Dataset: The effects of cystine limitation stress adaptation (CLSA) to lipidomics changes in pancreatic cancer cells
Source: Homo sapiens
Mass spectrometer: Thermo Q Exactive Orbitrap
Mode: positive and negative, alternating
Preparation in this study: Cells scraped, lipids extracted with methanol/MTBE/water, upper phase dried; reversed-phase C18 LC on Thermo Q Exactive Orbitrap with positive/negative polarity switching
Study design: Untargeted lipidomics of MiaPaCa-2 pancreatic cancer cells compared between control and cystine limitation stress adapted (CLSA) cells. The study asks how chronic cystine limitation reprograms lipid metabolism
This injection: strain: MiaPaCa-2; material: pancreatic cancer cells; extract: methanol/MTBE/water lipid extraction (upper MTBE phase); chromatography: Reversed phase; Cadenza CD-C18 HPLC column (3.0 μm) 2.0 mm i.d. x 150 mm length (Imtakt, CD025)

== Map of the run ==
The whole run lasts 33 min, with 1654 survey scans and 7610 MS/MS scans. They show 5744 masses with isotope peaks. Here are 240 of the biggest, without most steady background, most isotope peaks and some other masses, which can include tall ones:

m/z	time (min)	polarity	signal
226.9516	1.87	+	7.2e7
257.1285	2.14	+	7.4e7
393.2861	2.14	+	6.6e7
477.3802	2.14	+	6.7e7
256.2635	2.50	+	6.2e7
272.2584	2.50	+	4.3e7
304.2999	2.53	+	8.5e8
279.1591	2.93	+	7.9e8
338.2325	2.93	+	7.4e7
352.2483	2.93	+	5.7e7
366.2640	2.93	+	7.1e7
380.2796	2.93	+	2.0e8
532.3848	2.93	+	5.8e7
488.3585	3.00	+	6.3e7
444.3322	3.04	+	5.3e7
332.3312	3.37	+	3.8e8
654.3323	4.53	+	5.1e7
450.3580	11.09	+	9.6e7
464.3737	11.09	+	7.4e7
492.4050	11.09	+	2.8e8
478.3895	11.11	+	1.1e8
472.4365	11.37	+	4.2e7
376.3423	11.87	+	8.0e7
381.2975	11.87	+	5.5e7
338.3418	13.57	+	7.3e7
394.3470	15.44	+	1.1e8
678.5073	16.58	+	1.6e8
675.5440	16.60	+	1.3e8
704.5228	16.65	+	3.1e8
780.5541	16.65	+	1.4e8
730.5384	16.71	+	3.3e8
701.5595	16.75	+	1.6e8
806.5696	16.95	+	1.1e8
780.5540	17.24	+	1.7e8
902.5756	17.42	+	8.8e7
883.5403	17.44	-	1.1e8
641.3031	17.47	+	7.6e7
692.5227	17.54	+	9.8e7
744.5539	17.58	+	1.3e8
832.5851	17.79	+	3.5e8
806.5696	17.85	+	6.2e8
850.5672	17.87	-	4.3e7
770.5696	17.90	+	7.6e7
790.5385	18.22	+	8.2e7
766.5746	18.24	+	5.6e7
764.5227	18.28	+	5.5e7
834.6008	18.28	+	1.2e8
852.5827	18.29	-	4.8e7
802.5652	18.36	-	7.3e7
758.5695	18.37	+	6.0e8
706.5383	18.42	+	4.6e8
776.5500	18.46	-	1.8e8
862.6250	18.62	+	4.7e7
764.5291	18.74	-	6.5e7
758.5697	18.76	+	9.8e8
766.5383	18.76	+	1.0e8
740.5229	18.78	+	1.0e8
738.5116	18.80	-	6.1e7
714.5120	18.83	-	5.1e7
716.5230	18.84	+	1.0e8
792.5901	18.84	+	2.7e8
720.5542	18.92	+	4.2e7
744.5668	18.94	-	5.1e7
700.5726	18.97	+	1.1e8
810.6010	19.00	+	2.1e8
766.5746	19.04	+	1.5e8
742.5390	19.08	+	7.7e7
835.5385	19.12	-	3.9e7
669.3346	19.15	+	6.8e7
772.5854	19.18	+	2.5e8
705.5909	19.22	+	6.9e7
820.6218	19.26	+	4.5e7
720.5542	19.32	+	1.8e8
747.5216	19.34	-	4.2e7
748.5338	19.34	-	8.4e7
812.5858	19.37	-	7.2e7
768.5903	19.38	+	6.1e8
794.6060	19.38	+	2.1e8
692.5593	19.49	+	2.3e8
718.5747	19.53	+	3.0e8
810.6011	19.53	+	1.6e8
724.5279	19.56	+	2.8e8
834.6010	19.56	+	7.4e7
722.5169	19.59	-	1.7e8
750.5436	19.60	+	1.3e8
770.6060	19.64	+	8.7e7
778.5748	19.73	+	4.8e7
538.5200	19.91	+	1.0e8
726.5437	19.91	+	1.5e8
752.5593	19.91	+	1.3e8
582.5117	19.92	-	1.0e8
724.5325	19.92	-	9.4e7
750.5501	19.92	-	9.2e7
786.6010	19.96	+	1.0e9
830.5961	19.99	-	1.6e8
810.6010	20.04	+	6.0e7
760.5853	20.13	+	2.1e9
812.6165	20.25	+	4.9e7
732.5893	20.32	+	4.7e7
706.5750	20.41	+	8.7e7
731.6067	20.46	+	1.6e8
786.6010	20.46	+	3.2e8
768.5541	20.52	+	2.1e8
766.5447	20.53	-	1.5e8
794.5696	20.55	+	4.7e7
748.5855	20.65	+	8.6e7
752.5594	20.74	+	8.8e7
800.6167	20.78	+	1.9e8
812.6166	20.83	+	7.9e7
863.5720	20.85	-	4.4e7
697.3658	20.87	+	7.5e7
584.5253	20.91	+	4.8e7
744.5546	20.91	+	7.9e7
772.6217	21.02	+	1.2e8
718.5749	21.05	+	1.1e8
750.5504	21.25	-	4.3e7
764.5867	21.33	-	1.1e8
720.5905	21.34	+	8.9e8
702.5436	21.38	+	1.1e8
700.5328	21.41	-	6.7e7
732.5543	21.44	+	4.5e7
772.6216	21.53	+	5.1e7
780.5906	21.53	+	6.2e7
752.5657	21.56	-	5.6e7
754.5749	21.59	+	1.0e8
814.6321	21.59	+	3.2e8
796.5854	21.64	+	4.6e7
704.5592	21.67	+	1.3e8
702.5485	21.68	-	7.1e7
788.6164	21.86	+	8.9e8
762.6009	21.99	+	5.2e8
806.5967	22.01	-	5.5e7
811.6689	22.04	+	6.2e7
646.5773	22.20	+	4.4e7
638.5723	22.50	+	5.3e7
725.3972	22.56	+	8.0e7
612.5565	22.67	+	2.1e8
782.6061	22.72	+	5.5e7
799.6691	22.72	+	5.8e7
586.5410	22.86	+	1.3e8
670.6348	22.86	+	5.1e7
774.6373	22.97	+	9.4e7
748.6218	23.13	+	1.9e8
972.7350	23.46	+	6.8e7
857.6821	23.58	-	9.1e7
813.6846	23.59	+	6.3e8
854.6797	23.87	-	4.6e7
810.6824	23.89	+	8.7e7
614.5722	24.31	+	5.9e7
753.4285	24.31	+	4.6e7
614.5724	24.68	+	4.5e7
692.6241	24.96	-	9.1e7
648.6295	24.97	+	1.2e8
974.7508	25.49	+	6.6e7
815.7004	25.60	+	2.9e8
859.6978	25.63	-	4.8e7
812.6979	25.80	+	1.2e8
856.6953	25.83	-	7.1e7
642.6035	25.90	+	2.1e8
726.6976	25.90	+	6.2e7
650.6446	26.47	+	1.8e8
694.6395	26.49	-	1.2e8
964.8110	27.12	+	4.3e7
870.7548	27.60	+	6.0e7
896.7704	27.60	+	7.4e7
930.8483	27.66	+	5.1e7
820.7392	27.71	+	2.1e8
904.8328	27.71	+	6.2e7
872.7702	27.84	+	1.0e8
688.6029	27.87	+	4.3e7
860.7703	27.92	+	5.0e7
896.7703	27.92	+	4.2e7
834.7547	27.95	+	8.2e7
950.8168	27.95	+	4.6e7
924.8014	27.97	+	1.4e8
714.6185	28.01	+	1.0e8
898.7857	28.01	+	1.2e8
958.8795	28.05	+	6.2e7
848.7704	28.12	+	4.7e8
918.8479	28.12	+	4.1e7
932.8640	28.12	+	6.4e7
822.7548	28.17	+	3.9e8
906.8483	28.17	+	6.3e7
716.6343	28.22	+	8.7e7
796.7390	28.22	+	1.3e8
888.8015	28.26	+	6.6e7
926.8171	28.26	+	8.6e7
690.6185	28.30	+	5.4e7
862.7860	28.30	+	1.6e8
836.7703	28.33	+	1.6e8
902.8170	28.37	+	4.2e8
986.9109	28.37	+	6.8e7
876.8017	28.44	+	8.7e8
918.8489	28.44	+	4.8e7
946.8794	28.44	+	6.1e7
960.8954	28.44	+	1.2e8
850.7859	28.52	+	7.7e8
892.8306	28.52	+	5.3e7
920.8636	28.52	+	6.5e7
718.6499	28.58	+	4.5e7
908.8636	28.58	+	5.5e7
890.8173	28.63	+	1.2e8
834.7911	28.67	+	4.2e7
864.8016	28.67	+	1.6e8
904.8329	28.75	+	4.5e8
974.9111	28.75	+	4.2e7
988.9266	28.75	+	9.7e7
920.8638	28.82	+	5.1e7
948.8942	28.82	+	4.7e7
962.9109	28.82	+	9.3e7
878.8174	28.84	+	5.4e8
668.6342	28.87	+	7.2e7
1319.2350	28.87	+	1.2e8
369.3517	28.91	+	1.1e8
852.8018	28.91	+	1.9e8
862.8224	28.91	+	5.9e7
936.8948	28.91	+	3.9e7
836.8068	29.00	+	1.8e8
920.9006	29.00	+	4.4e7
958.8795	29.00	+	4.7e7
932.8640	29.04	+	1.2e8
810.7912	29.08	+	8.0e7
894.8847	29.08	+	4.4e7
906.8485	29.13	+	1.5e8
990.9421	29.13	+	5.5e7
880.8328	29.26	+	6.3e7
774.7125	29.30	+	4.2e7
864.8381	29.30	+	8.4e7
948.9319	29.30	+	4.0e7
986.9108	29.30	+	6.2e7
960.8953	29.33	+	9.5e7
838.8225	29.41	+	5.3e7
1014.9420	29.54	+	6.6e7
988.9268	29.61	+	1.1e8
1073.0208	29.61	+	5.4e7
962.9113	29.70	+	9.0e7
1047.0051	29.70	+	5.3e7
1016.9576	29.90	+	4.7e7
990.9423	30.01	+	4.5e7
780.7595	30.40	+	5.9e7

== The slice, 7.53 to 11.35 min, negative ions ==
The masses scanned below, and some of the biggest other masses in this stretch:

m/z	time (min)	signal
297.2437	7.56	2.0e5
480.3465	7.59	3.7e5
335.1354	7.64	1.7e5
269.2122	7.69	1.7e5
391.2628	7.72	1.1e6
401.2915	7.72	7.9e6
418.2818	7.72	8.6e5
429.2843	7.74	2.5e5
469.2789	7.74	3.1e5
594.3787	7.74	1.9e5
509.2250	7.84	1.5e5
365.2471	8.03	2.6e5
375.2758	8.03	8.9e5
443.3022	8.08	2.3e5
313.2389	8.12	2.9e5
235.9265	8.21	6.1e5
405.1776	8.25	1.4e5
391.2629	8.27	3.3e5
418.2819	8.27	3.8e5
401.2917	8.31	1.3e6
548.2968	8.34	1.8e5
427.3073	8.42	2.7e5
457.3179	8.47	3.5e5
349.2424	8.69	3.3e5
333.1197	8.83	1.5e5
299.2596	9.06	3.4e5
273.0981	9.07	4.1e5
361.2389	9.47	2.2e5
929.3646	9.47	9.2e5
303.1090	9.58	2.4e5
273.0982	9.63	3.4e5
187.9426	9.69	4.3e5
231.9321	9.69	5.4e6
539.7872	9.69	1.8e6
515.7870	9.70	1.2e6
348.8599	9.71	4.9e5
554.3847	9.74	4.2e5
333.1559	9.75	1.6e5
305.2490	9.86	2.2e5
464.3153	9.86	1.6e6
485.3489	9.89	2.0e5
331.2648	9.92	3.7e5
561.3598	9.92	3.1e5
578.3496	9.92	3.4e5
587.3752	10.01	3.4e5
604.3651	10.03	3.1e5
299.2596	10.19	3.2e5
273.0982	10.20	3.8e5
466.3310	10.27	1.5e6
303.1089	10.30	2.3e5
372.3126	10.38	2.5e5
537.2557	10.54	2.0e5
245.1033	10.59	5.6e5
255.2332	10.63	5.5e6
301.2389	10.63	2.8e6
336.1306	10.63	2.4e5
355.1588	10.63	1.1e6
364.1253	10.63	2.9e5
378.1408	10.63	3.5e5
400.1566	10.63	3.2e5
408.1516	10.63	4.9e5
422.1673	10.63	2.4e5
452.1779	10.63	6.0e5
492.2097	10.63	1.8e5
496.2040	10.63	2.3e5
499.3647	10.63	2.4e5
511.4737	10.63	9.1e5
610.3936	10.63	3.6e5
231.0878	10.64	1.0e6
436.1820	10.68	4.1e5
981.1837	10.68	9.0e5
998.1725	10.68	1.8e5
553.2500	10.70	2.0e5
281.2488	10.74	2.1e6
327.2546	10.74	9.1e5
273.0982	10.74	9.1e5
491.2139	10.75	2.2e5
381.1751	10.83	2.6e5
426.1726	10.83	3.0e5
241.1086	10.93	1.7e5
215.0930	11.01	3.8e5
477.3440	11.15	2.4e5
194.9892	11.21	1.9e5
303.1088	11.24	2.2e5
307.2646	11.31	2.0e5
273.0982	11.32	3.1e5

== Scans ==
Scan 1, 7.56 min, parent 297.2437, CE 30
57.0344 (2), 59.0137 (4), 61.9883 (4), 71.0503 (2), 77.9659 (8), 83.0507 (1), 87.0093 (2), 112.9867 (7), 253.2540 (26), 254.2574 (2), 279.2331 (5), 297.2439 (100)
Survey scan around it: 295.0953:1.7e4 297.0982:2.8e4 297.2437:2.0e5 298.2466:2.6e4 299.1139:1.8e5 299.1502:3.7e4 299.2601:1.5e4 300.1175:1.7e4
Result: The ion is C18H33O3-. (p = 0.98).
Assigned peaks:
- 297.2439: C18H33O3- (precursor)
- 279.2331: C18H31O2- loss of H2O
- 253.2540: C17H33O- loss of CO2
- 87.0093: C3H3O3-
- 83.0507: C5H7O-
- 71.0503: C4H7O-
- 59.0137: C2H3O2-
- 57.0344: C3H5O-

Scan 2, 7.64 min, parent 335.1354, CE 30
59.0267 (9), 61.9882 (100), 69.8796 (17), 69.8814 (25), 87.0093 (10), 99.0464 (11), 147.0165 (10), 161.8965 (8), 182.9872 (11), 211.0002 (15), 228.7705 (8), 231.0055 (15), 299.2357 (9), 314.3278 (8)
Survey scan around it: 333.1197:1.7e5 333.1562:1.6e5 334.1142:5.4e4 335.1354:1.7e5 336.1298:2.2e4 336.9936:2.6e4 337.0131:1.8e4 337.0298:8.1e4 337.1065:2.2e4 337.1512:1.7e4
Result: Tentative composition C14H23O9-. This ion alone may not settle the call. Some main peaks are unassigned, so the spectrum may be mixed.

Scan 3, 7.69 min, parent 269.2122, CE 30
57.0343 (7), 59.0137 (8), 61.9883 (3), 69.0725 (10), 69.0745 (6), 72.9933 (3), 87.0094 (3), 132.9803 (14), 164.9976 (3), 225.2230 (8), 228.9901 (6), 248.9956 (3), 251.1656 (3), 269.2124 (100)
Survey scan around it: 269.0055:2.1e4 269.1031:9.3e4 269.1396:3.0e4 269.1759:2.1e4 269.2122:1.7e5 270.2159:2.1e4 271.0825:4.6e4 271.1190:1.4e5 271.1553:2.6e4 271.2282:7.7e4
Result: Tentative composition C16H29O3-.

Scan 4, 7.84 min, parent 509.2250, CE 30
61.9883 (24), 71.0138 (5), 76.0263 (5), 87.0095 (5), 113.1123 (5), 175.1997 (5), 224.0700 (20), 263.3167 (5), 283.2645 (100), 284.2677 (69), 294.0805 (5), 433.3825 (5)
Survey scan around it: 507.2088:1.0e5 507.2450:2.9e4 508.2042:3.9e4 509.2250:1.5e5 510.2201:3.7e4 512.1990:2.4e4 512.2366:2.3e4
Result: Low-mass fragments fit 87.0095 C3H3O3-, 71.0138 C3H3O2-.

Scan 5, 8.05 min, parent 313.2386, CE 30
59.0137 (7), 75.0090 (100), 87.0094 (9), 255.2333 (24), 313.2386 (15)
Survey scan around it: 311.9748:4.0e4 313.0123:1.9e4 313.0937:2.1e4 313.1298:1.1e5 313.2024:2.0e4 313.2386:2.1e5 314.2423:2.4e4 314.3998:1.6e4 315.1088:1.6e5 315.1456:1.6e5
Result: Likely formula C18H34O4 ([M-H]-, ion C18H33O4-). (p = 0.89).
Candidates for C18H34O4 [M-H]-, with the chance of each:
- 2-hexadecanoyloxyacetic acid, CCCCCCCCCCCCCCCC(=O)OCC(=O)O, p=0.31
- other, p=0.69
Assigned peaks:
- 313.2386: C18H33O4- (precursor)
- 255.2333: C16H31O2- loss of C2H2O2
- 87.0094: C3H3O3-
- 75.0090: C2H3O3-
- 59.0137: C2H3O2-

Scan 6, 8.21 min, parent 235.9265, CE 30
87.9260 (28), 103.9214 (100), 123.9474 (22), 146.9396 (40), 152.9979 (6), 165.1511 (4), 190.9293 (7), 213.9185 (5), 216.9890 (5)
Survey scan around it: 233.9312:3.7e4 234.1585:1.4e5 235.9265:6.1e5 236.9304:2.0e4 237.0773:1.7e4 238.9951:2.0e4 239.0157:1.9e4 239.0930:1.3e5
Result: Reads as inorganic or metal-containing ion. (p = 0.80)

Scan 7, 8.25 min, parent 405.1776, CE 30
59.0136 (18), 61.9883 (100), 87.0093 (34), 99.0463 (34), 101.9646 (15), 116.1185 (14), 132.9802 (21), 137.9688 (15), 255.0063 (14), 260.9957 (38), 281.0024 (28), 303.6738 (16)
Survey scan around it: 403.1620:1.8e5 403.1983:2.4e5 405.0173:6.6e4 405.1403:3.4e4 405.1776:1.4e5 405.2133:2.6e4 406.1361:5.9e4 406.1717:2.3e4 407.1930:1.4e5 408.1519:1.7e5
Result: Low-mass fragments fit 87.0093 C3H3O3-, 59.0136 C2H3O2-.

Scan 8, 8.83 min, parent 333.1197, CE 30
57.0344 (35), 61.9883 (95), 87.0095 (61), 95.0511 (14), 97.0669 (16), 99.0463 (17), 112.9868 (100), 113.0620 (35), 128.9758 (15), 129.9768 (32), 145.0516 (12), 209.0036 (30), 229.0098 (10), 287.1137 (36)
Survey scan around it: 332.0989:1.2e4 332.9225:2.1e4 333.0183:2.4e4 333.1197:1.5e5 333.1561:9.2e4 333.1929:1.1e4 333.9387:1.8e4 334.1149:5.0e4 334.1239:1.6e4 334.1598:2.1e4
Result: Tentative composition C14H21O9-. This ion alone may not settle the call. The spectrum may be mixed.

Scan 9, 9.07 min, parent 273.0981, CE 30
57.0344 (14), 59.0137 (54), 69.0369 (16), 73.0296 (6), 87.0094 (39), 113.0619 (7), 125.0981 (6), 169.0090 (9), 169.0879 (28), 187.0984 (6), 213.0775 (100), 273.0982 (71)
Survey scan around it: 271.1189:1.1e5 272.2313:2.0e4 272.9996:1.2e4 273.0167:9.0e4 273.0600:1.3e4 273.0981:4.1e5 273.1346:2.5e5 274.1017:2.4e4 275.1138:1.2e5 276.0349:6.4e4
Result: The ion is C12H17O7-. (p = 0.99).
Assigned peaks:
- 273.0982: C12H17O7- (precursor)
- 213.0775: C10H13O5- loss of C2H4O2
- 187.0984: C9H15O4- loss of C3H2O3
- 169.0879: C9H13O3- loss of C3H4O4
- 125.0981: C8H13O- loss of C4H4O6
- 113.0619: C6H9O2- loss of C6H8O5
- 87.0094: C3H3O3- loss of C9H14O4
- 73.0296: C3H5O2-
- 59.0137: C2H3O2-
- 57.0344: C3H5O-

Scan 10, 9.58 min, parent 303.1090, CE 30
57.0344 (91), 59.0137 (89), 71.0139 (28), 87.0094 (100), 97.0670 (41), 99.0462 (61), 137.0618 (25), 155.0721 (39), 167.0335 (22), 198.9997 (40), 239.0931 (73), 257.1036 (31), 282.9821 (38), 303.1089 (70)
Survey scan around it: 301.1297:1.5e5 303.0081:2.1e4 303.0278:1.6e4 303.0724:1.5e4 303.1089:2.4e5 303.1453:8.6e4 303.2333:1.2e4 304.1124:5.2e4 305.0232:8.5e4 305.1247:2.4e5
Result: The ion is C13H19O8-. (p = 0.91).
Assigned peaks:
- 303.1089: C13H19O8- (precursor)
- 257.1036: C12H17O6- loss of CH2O2
- 239.0931: C12H15O5- loss of CH2O2 + H2O
- 155.0721: C8H11O3- loss of C5H8O5
- 137.0618: C8H9O2- loss of C5H10O6
- 99.0462: C5H7O2-
- 97.0670: C6H9O-
- 87.0094: C3H3O3-
- 71.0139: C3H3O2-
- 59.0137: C2H3O2-
- 57.0344: C3H5O-

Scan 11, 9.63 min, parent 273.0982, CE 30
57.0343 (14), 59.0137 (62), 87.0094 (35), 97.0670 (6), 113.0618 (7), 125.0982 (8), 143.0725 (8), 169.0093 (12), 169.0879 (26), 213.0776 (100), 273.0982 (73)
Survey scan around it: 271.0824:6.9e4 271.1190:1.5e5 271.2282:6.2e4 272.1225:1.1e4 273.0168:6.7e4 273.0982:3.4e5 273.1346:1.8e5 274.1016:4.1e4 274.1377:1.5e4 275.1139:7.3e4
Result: The ion is C12H17O7-. (p = 0.99).
Assigned peaks:
- 273.0982: C12H17O7- (precursor)
- 213.0776: C10H13O5- loss of C2H4O2
- 169.0879: C9H13O3- loss of C3H4O4
- 143.0725: C7H11O3- loss of C5H6O4
- 125.0982: C8H13O- loss of C4H4O6
- 113.0618: C6H9O2- loss of C6H8O5
- 97.0670: C6H9O- loss of C6H8O6
- 87.0094: C3H3O3- loss of C9H14O4
- 59.0137: C2H3O2-
- 57.0343: C3H5O-

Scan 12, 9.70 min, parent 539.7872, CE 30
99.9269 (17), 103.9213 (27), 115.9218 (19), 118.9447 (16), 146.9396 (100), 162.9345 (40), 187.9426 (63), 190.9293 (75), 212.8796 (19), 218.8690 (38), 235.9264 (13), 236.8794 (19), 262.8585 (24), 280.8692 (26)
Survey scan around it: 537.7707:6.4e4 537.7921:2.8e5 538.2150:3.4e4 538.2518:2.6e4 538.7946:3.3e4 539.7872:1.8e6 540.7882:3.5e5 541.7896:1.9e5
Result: Reads as inorganic or metal-containing ion. (p = 0.80)

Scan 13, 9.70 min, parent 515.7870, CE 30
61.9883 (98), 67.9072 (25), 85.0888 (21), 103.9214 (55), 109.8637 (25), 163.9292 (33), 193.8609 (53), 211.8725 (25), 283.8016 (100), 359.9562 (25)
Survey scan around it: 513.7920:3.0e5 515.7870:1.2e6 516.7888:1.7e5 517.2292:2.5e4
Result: Reads as inorganic or metal-containing ion. (p = 0.65)

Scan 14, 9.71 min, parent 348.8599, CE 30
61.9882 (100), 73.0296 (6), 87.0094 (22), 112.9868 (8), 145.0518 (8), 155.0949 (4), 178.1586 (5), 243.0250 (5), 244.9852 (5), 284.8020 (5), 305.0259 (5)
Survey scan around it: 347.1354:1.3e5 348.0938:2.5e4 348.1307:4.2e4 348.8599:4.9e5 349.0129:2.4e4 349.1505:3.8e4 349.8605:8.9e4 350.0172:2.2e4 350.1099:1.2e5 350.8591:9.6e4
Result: Low-mass fragments fit 87.0094 C3H3O3-, 73.0296 C3H5O2-.

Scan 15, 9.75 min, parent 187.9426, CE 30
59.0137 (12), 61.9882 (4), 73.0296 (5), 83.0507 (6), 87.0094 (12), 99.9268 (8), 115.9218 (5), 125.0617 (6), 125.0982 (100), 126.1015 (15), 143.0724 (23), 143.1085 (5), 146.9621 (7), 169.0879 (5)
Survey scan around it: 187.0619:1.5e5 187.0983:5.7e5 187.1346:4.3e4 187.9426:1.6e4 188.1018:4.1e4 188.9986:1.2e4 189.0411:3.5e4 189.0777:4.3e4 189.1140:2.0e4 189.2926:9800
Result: Not annotated. The spectrum may be mixed.

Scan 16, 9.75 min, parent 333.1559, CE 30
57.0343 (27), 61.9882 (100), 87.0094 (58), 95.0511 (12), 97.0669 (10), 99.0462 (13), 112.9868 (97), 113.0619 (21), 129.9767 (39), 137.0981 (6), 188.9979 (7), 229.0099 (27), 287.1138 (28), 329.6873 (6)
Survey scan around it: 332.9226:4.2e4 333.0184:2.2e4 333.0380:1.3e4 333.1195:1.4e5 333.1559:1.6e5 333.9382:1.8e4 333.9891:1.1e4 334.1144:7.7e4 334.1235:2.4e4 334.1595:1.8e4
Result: Low-mass fragments fit 87.0094 C3H3O3-, 57.0343 C3H5O-. The spectrum may be mixed.

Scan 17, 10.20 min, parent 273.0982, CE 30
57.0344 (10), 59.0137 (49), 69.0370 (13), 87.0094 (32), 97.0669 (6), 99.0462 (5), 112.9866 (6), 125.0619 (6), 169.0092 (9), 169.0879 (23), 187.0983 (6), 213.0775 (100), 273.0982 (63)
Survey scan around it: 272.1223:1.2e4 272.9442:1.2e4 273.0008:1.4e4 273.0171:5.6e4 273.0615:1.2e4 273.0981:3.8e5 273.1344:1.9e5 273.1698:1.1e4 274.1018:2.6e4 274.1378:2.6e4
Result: The ion is C12H17O7-. (p = 0.99).
Assigned peaks:
- 273.0982: C12H17O7- (precursor)
- 213.0775: C10H13O5- loss of C2H4O2
- 187.0983: C9H15O4- loss of C3H2O3
- 169.0879: C9H13O3- loss of C3H4O4
- 125.0619: C7H9O2- loss of C5H8O5
- 99.0462: C5H7O2- loss of C7H10O5
- 97.0669: C6H9O- loss of C6H8O6
- 87.0094: C3H3O3- loss of C9H14O4
- 59.0137: C2H3O2-
- 57.0344: C3H5O-

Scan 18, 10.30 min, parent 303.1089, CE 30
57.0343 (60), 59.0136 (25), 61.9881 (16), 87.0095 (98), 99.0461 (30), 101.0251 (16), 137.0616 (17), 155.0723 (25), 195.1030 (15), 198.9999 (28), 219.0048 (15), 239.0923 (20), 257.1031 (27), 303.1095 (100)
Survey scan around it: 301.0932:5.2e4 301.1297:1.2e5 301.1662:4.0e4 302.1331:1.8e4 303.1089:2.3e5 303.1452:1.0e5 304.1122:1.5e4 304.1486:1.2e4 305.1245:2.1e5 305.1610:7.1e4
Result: The ion is C13H19O8-. (p = 0.91).
Assigned peaks:
- 303.1095: C13H19O8- (precursor)
- 257.1031: C12H17O6- loss of CH2O2
- 239.0923: C12H15O5- loss of CH2O2 + H2O
- 195.1030: C11H15O3- loss of C2H4O5
- 155.0723: C8H11O3- loss of C5H8O5
- 137.0616: C8H9O2- loss of C5H10O6
- 101.0251: C4H5O3-
- 99.0461: C5H7O2-
- 87.0095: C3H3O3-
- 59.0136: C2H3O2-
- 57.0343: C3H5O-

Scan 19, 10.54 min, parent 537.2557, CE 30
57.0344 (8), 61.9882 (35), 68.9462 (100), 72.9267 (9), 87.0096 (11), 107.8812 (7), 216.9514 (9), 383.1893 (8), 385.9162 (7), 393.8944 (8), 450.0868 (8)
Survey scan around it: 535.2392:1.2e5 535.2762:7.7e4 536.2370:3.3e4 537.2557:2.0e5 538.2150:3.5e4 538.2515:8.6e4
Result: Low-mass fragments fit 87.0096 C3H3O3-, 57.0344 C3H5O-.

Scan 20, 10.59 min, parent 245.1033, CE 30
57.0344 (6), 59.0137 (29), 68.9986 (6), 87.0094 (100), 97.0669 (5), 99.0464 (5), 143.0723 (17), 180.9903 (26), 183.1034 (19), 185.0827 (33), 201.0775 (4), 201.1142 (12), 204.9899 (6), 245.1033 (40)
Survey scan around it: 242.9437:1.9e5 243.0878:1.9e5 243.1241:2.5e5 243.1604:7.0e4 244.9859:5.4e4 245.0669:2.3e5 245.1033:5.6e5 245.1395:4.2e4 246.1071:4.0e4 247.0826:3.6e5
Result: The ion is C11H17O6-. (p = 1.00).
Assigned peaks:
- 245.1033: C11H17O6- (precursor)
- 201.1142: C10H17O4- loss of CO2
- 201.0775: C9H13O5- loss of C2H4O
- 185.0827: C9H13O4- loss of C2H4O2
- 183.1034: C10H15O3- loss of CH2O3
- 143.0723: C7H11O3- loss of C4H6O3
- 97.0669: C6H9O- loss of C5H8O5
- 87.0094: C3H3O3- loss of C8H14O3
- 68.9986: C3HO2- loss of C8H16O4
- 59.0137: C2H3O2- loss of C9H14O4
- 57.0344: C3H5O- loss of C8H12O5

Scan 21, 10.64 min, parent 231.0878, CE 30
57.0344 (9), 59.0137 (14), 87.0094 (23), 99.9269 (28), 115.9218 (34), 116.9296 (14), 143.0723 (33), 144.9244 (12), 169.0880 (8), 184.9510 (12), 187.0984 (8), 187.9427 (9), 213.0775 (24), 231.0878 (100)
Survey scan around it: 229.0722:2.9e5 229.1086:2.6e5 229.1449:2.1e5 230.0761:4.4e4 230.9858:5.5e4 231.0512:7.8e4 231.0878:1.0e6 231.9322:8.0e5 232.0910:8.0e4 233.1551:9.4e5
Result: The ion is C10H15O6-. (p = 0.99).
Assigned peaks:
- 231.0878: C10H15O6- (precursor)
- 213.0775: C10H13O5- loss of H2O
- 187.0984: C9H15O4- loss of CO2
- 169.0880: C9H13O3- loss of CH2O3
- 143.0723: C7H11O3- loss of C3H4O3
- 87.0094: C3H3O3- loss of C7H12O3
- 59.0137: C2H3O2- loss of C8H12O4
- 57.0344: C3H5O- loss of C7H10O5

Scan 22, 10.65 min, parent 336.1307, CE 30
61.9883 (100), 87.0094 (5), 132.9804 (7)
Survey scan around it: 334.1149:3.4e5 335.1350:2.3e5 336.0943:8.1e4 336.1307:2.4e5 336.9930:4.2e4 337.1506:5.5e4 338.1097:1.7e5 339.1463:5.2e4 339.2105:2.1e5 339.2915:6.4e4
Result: Formula candidates: C13H22NO9- 0.75.

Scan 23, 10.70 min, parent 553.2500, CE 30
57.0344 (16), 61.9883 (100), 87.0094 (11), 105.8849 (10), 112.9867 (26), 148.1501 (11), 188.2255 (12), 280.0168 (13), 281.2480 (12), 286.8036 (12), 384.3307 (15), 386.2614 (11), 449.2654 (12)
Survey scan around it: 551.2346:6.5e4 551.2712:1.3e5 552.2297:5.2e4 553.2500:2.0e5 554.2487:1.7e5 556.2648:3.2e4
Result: Low-mass fragments fit 87.0094 C3H3O3-, 57.0344 C3H5O-.

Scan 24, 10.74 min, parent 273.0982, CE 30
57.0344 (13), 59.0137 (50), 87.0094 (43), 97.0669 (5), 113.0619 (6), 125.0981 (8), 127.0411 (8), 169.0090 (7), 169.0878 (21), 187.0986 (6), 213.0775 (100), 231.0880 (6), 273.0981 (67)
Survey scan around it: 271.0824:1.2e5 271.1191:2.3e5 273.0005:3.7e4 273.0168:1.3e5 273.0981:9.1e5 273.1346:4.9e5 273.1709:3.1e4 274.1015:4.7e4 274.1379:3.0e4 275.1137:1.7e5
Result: The ion is C12H17O7-. (p = 0.99).
Assigned peaks:
- 273.0981: C12H17O7- (precursor)
- 231.0880: C10H15O6- loss of C2H2O
- 213.0775: C10H13O5- loss of C2H4O2
- 187.0986: C9H15O4- loss of C3H2O3
- 169.0878: C9H13O3- loss of C3H4O4
- 127.0411: C6H7O3- loss of C6H10O4
- 125.0981: C8H13O- loss of C4H4O6
- 113.0619: C6H9O2- loss of C6H8O5
- 97.0669: C6H9O- loss of C6H8O6
- 87.0094: C3H3O3- loss of C9H14O4
- 59.0137: C2H3O2-
- 57.0344: C3H5O-

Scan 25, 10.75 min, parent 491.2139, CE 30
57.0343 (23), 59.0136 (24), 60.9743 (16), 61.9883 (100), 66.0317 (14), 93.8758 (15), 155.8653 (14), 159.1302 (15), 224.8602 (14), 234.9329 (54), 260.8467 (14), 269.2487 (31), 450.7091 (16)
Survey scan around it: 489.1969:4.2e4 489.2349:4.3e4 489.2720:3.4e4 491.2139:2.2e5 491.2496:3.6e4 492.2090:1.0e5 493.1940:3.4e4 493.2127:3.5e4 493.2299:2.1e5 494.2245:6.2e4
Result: Low-mass fragments fit 59.0136 C2H3O2-, 57.0343 C3H5O-.

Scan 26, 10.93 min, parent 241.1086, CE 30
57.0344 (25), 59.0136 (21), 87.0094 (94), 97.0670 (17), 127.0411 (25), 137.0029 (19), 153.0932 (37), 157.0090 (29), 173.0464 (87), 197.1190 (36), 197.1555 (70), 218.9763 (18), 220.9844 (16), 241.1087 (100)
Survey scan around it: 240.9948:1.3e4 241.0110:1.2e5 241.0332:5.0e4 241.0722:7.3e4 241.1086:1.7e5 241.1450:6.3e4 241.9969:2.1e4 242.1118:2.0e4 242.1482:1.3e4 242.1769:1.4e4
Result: The ion is C12H17O5-. This ion alone may not settle the call. (p = 0.91).
Assigned peaks:
- 241.1087: C12H17O5- (precursor)
- 197.1190: C11H17O3- loss of CO2
- 173.0464: C7H9O5- loss of C5H8
- 153.0932: C9H13O2- loss of C3H4O3
- 127.0411: C6H7O3- loss of C6H10O2
- 97.0670: C6H9O- loss of C6H8O4
- 87.0094: C3H3O3- loss of C9H14O2
- 59.0136: C2H3O2- loss of C10H14O3
- 57.0344: C3H5O- loss of C9H12O4

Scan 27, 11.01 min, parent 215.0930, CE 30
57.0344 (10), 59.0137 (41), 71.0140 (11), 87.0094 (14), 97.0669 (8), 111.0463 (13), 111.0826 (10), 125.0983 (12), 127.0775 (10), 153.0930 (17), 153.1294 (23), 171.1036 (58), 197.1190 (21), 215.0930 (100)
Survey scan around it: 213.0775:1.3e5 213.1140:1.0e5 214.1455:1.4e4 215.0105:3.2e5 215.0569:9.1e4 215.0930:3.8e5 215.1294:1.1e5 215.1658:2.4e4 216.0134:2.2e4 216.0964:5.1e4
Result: The ion is C10H15O5-. (p = 1.00).
Assigned peaks:
- 215.0930: C10H15O5- (precursor)
- 171.1036: C9H15O3- loss of CO2
- 153.0930: C9H13O2- loss of CH2O3
- 127.0775: C7H11O2- loss of C3H4O3
- 125.0983: C8H13O- loss of C2H2O4
- 111.0826: C7H11O- loss of C3H4O4
- 97.0669: C6H9O- loss of C4H6O4
- 87.0094: C3H3O3- loss of C7H12O2
- 71.0140: C3H3O2- loss of C7H12O3
- 59.0137: C2H3O2- loss of C8H12O3
- 57.0344: C3H5O- loss of C7H10O4

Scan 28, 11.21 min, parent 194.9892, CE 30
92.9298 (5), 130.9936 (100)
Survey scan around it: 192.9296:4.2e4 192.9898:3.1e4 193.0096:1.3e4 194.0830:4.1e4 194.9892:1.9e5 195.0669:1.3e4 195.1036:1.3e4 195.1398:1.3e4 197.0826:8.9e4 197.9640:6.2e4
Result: Formula candidates: C5H8O4PS- 0.20.

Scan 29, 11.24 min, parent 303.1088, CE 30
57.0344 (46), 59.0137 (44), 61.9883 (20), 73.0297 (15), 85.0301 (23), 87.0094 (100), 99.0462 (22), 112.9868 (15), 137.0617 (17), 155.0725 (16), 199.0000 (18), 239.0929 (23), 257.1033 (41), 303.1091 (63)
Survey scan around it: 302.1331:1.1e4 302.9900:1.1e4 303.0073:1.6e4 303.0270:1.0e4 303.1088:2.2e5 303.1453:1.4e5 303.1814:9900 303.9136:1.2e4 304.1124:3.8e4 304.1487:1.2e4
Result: The ion is C13H19O8-. (p = 0.91).
Assigned peaks:
- 303.1091: C13H19O8- (precursor)
- 257.1033: C12H17O6- loss of CH2O2
- 239.0929: C12H15O5- loss of CH2O2 + H2O
- 155.0725: C8H11O3- loss of C5H8O5
- 137.0617: C8H9O2- loss of C5H10O6
- 99.0462: C5H7O2-
- 87.0094: C3H3O3-
- 85.0301: C4H5O2-
- 73.0297: C3H5O2-
- 59.0137: C2H3O2-
- 57.0344: C3H5O-

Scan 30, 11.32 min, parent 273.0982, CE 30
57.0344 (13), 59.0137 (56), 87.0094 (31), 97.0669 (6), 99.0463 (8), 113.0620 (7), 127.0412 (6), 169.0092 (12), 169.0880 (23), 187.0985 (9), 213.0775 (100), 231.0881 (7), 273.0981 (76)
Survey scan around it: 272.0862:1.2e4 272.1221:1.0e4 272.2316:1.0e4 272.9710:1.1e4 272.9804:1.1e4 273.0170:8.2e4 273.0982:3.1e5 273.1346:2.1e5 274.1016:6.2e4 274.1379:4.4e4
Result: The ion is C12H17O7-. (p = 0.99).
Assigned peaks:
- 273.0981: C12H17O7- (precursor)
- 231.0881: C10H15O6- loss of C2H2O
- 213.0775: C10H13O5- loss of C2H4O2
- 187.0985: C9H15O4- loss of C3H2O3
- 169.0880: C9H13O3- loss of C3H4O4
- 127.0412: C6H7O3- loss of C6H10O4
- 97.0669: C6H9O- loss of C6H8O6
- 87.0094: C3H3O3- loss of C9H14O4
- 59.0137: C2H3O2-
- 57.0344: C3H5O-

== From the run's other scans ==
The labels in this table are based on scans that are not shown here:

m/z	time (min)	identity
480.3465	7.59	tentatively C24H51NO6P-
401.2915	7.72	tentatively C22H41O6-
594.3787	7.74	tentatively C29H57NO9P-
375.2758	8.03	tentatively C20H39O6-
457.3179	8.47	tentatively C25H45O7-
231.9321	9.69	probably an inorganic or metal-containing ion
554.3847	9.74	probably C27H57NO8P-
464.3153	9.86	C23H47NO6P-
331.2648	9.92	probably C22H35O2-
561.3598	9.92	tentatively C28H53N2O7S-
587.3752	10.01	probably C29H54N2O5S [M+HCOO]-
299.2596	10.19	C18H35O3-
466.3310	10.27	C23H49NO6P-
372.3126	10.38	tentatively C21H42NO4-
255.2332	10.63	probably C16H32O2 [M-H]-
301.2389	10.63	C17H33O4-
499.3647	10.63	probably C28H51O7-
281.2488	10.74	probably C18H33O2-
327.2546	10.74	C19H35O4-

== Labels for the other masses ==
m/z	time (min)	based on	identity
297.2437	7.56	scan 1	C18H33O3-
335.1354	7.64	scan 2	tentatively C14H23O9- (the spectrum may be mixed)
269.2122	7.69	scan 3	tentatively C16H29O3-
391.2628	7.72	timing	probably [M+Cl]- of the molecule that gives 401.2915 (tentatively C21H40O4)
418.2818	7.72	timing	probably [M+NO3]- of the molecule that gives 401.2915 (tentatively C21H40O4)
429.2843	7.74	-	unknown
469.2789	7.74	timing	probably [M+HCOO+HCOONa]- of the molecule that gives 401.2915 (tentatively C21H40O4)
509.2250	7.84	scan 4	unknown
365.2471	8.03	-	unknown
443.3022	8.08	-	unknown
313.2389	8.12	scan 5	probably C18H34O4 [M-H]-
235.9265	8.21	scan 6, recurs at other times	probably an inorganic or metal-containing ion (perhaps background, or a peak's tail)
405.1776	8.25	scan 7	unknown
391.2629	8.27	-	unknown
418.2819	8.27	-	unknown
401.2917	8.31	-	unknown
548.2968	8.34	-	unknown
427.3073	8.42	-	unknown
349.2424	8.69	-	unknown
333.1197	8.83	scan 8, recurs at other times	tentatively C14H21O9- (the spectrum may be mixed) (perhaps background, or a peak's tail)
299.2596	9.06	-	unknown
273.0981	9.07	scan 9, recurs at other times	C12H17O7- (perhaps background, or a peak's tail)
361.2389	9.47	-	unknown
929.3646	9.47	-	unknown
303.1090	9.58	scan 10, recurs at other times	C13H19O8- (perhaps background, or a peak's tail)
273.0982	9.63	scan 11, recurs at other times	C12H17O7- (perhaps background, or a peak's tail)
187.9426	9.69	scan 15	unknown
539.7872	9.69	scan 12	probably an inorganic or metal-containing ion
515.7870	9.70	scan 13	probably an inorganic or metal-containing ion
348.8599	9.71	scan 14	unknown
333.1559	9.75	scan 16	unknown
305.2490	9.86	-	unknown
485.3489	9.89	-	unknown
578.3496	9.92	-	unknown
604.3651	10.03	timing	probably [M+NO3]- of the molecule that gives 587.3752 (C29H54N2O5S)
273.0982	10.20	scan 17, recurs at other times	C12H17O7- (perhaps background, or a peak's tail)
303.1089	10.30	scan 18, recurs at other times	C13H19O8- (perhaps background, or a peak's tail)
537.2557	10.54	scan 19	unknown
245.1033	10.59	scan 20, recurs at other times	C11H17O6- (perhaps background, or a peak's tail)
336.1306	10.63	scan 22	unknown
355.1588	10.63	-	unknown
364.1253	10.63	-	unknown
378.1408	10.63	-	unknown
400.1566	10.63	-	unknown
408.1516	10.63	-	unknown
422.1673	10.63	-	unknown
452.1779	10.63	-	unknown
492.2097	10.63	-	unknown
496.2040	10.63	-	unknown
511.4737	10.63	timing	probably [2M-H]- of the molecule that gives 255.2332 (C16H32O2)
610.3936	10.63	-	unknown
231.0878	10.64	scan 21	C10H15O6-
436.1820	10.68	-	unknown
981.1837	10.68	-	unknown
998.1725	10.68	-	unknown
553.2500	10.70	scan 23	unknown
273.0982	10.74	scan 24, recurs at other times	C12H17O7- (perhaps background, or a peak's tail)
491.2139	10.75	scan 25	unknown
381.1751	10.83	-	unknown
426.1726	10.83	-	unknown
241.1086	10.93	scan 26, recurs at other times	probably C12H17O5- (perhaps background, or a peak's tail)
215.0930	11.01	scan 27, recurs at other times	C10H15O5- (perhaps background, or a peak's tail)
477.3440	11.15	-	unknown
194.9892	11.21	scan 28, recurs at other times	unknown (perhaps background, or a peak's tail)
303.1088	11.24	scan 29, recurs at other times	C13H19O8- (perhaps background, or a peak's tail)
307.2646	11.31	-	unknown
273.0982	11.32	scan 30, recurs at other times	C12H17O7- (perhaps background, or a peak's tail)

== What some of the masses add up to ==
- At 7.72 min, 4 masses probably come from one molecule, C21H40O4: 401.2915 [M+HCOO]-, 391.2628 [M+Cl]-, 418.2818 [M+NO3]- and 469.2789 [M+HCOO+HCOONa]-.
- At 10.01 min, 2 masses probably come from one molecule, C29H54N2O5S: 587.3752 [M+HCOO]- and 604.3651 [M+NO3]-.
- At 10.63 min, 2 masses probably come from one molecule, C16H32O2: 255.2332 [M-H]- and 511.4737 [2M-H]-.